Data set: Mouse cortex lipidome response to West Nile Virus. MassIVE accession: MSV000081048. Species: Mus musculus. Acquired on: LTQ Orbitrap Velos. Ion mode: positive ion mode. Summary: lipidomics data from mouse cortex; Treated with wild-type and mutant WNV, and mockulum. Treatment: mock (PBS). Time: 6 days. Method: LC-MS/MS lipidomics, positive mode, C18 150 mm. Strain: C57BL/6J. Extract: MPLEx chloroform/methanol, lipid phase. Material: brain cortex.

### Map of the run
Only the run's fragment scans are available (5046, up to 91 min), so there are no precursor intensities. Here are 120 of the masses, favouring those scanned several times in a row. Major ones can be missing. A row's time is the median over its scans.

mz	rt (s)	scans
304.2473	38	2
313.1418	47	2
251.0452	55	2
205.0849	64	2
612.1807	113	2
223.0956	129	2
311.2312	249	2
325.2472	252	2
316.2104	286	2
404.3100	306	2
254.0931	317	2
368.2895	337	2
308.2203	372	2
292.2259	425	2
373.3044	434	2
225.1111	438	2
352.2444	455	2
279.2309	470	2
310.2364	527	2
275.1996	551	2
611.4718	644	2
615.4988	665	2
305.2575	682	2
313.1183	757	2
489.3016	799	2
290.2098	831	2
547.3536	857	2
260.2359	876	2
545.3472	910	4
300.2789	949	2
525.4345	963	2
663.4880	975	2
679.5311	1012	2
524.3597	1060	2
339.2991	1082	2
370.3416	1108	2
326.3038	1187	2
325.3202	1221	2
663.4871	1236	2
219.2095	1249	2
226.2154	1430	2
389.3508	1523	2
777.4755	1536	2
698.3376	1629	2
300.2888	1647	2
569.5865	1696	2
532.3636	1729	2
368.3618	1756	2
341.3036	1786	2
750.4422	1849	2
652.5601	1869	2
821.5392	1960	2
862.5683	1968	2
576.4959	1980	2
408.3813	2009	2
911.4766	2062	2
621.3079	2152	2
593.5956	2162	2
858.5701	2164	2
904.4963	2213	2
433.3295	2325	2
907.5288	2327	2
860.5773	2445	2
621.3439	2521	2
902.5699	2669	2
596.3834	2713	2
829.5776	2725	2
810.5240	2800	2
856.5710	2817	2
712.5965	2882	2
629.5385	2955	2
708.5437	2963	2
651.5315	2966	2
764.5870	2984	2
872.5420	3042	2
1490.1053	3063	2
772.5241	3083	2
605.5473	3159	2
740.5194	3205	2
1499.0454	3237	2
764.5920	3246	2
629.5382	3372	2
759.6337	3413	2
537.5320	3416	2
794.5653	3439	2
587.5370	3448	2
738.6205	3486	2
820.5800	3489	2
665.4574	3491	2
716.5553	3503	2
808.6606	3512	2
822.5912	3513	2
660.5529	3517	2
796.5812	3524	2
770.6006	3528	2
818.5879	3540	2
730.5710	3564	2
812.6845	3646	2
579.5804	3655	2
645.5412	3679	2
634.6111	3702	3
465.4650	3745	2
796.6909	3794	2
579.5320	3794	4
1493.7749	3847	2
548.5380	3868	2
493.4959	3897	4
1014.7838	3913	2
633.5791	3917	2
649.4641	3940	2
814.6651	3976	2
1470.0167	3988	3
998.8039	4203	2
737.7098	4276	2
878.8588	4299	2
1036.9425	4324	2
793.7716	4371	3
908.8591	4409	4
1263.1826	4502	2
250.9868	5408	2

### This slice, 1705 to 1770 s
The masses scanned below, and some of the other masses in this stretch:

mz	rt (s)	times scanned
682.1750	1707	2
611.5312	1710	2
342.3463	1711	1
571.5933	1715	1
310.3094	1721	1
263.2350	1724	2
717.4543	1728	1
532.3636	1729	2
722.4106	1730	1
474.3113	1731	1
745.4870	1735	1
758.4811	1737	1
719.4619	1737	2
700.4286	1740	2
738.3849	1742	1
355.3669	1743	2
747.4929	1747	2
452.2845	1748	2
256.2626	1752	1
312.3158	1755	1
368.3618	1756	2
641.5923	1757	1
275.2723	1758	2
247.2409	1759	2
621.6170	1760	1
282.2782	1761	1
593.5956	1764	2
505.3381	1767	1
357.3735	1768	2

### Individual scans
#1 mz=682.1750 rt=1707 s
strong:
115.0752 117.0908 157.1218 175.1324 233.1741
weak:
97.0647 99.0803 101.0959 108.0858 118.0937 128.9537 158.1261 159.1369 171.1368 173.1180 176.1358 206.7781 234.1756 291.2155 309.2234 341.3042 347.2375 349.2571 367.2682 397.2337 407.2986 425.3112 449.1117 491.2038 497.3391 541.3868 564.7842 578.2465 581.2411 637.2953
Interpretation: Fragments with one fitting formula: 157.1218 C9H17O2+, 117.0908 C6H13O2+, 115.0752 C6H11O2+, 101.0959 C6H13O+, 99.0803 C6H11O+, 97.0647 C6H9O+. No confident formula. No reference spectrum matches.

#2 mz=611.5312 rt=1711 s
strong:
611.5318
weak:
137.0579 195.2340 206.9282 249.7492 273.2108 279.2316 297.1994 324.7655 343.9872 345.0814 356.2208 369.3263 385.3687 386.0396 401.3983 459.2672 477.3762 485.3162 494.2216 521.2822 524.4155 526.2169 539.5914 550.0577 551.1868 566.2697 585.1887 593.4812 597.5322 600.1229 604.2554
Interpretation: Likely siloxane background ion. A better scan would help confirm this.

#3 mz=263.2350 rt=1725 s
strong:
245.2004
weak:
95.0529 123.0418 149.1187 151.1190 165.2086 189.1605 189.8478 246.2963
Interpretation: Ion formula C18H31O+; adduct and structure open. A better scan would help confirm this. Much of the strong signal is not assigned to this ion.

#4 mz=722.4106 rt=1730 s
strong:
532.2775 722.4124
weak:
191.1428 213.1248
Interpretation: Tentatively Antioxidant TH-1790, Cc1cc(C(C)(C)C)c(O)c(C)c1Cn1c(=O)n(Cc2c(C)cc(C(C)(C)C)c(O)c2C)c(=O)n(Cc2c(C)cc(C(C)(C)C)c(O)c2C)c1=O (C42H57N3O6, [M+Na]+). Likely class: Benzene and substituted derivatives.
Peak assignments:
191.1428 C13H19O+
213.1248 C13H18NaO+
532.2775 C29H39N3NaO5+
722.4124 precursor
Possible structures for C42H57N3O6 [M+Na]+ (probability):
Antioxidant TH-1790, Cc1cc(C(C)(C)C)c(O)c(C)c1Cn1c(=O)n(Cc2c(C)cc(C(C)(C)C)c(O)c2C)c(=O)n(Cc2c(C)cc(C(C)(C)C)c(O)c2C)c1=O, p=0.57
CCc1cc(Cn2c(=O)n(Cc3cc(CC)c(O)c(C(C)(C)C)c3)c(=O)n(Cc3cc(CC)c(O)c(C(C)(C)C)c3)c2=O)cc(C(C)(C)C)c1O, p=0.04
CC(C)c1cc(Cn2c(=O)n(Cc3cc(C(C)C)c(O)c(C(C)C)c3)c(=O)n(Cc3cc(C(C)C)c(O)c(C(C)C)c3)c2=O)cc(C(C)C)c1O, p=0.04
none of these, p=0.35

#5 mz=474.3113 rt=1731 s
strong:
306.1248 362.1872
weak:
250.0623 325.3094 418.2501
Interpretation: Tentative composition C28H45NO3P+. Likely class: Benzene and substituted derivatives. A better scan would help confirm this.
Peak assignments:
306.1248 C16H21NO3P+
362.1872 C20H29NO3P+
418.2501 C24H37NO3P+
Possible structures for C28H44NO3P [M+H]+ (probability):
CC(C)(C)c1ccc(OP(N)(=O)Oc2ccc(C(C)(C)C)cc2C(C)(C)C)c(C(C)(C)C)c1 (in silico), p=0.11
none of these, p=0.89

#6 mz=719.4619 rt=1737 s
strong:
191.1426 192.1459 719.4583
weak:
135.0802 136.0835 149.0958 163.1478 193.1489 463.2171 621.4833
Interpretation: Fragments with one fitting formula: 149.0958 C10H13O+, 135.0802 C9H11O+. No confident formula. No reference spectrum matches.

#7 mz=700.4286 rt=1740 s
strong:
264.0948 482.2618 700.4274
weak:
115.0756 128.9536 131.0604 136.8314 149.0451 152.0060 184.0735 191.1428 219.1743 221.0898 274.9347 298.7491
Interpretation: Tentative composition C42H58N3O6+. This ion alone may not settle the call.

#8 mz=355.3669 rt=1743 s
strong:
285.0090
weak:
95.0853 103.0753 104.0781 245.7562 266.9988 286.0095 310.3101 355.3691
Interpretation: Likely siloxane background ion.

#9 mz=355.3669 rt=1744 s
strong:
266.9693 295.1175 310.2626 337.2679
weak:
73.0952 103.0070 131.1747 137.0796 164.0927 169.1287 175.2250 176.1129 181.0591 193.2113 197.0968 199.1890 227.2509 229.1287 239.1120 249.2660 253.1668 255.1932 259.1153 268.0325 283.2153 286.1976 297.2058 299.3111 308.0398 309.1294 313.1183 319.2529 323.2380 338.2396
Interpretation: Ion formula C22H47N2O+; adduct and structure open. A better scan would help confirm this. Much of the strong signal is not assigned to this ion.

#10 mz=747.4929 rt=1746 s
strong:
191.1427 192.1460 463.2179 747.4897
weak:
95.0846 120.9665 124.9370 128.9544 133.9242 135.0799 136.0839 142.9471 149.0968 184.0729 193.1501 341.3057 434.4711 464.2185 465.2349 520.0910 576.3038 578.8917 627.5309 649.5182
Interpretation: Tentatively the lipid PA 38:4 (C41H73O8P, [M+Na]+).

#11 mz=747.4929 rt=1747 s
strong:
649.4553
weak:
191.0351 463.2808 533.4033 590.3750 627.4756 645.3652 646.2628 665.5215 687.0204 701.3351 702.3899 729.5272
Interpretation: Tentatively the lipid PA 38:4 (C41H73O8P, [M+Na]+). A better scan would help confirm this.
Peak assignments:
649.4553 C36H67NaO6P+

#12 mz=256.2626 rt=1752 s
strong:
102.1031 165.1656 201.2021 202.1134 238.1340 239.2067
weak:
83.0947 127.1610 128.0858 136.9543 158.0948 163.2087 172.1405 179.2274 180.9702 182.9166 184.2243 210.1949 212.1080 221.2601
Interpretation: Tentative composition C16H34NO+.

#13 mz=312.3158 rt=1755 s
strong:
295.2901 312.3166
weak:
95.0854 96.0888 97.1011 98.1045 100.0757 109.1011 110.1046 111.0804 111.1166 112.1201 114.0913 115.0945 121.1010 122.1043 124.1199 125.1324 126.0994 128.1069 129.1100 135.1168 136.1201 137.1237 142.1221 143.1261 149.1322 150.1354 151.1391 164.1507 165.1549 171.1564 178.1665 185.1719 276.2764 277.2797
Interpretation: Mass differences fit NH3 to 295.2901, H2O + NH3 to 277.2797. Fragments with one fitting formula: 111.1166 C8H15+, 111.0804 C7H11O+, 109.1011 C8H13+, 100.0757 C5H10NO+, 97.1011 C7H13+, 95.0854 C7H11+. No confident formula. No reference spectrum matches.

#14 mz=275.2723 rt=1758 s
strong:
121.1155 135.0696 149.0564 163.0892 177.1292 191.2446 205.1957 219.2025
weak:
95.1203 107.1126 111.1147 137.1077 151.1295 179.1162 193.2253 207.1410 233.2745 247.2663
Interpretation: Ion formula C20H35+; adduct and structure open. A better scan would help confirm this. Much of the strong signal is not assigned to this ion.

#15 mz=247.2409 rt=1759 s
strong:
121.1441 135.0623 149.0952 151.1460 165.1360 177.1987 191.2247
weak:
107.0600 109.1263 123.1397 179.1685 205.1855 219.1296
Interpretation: Ion formula C18H31+; adduct and structure open. A better scan would help confirm this. Much of the strong signal is not assigned to this ion.

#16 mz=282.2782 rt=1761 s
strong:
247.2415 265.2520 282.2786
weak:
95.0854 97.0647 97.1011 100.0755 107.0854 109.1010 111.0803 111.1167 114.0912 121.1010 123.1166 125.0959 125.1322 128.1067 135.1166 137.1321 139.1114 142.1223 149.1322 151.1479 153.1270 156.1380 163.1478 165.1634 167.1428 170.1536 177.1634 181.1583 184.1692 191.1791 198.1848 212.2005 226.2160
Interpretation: Tentatively the lipid FA 18:1 amide (C18H35NO, [M+H]+).
Peak assignments:
95.0854 C7H11+
97.0647 C6H9O+
97.1011 C7H13+
100.0755 C5H10NO+
107.0854 C8H11+
109.1010 C8H13+
111.0803 C7H11O+
111.1167 C8H15+
114.0912 C6H12NO+
121.1010 C9H13+
123.1166 C9H15+
125.0959 C8H13O+
125.1322 C9H17+
128.1067 C7H14NO+
135.1166 C10H15+
137.1321 C10H17+
139.1114 C9H15O+
142.1223 C8H16NO+
149.1322 C11H17+
151.1479 C11H19+
153.1270 C10H17O+
156.1380 C9H18NO+
165.1634 C12H21+
167.1428 C11H19O+
170.1536 C10H20NO+
181.1583 C12H21O+
184.1692 C11H22NO+
198.1848 C12H24NO+
212.2005 C13H26NO+
226.2160 C14H28NO+
247.2415 C18H31+
265.2520 C18H33O+
282.2786 precursor

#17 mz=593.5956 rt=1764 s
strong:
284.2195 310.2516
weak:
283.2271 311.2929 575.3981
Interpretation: Tentative composition C38H77N2O2+.

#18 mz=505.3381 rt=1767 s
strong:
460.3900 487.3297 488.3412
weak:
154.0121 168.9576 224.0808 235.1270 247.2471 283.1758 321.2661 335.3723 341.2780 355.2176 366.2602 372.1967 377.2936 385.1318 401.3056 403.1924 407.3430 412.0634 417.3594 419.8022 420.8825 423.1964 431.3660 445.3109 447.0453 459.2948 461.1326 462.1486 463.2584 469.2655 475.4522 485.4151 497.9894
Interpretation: Mass differences fit H2O to 487.3297. Candidate ion formulas, none certain: C32H45N2O3+ 0.43. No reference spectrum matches.

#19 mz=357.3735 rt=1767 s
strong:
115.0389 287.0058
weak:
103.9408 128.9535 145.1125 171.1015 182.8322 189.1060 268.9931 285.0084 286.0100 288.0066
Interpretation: Fragments with one fitting formula: 115.0389 C5H7O3+. No confident formula. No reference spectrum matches.

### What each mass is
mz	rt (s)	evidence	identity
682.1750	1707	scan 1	unknown
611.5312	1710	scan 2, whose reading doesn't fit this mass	unknown
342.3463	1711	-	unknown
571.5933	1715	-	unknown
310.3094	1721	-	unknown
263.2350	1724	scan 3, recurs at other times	probably C18H31O+ (the spectrum may be mixed) (perhaps background, or a peak's tail)
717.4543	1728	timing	probably [M+NH4]+ of the molecule that gives 722.4106 (tentatively Antioxidant TH-1790), usually a lab contaminant
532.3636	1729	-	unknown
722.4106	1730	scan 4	tentatively Antioxidant TH-1790, C42H57N3O6 [M+Na]+, usually a lab contaminant
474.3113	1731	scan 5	tentatively C28H45NO3P+
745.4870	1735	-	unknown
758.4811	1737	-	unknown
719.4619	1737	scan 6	unknown
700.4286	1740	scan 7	tentatively C42H58N3O6+
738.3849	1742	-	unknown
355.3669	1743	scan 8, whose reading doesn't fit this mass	unknown
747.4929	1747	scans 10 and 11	tentatively PA 38:4, C41H73O8P [M+Na]+
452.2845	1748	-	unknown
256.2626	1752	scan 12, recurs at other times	tentatively C16H34NO+ (perhaps background, or a peak's tail)
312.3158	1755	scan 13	unknown
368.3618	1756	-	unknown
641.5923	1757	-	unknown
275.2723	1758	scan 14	probably C20H35+ (the spectrum may be mixed)
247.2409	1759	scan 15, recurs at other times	probably C18H31+ (the spectrum may be mixed) (perhaps background, or a peak's tail)
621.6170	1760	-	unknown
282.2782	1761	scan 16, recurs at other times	tentatively FA 18:1 amide, C18H35NO [M+H]+, usually a lab contaminant (perhaps background, or a peak's tail)
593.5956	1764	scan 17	tentatively C38H77N2O2+
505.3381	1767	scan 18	unknown
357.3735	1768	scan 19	unknown

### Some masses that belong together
- At 1730 s, 2 masses probably come from one molecule, tentatively Antioxidant TH-1790 (C42H57N3O6), usually a lab contaminant: 722.4106 [M+Na]+ and 717.4543 [M+NH4]+.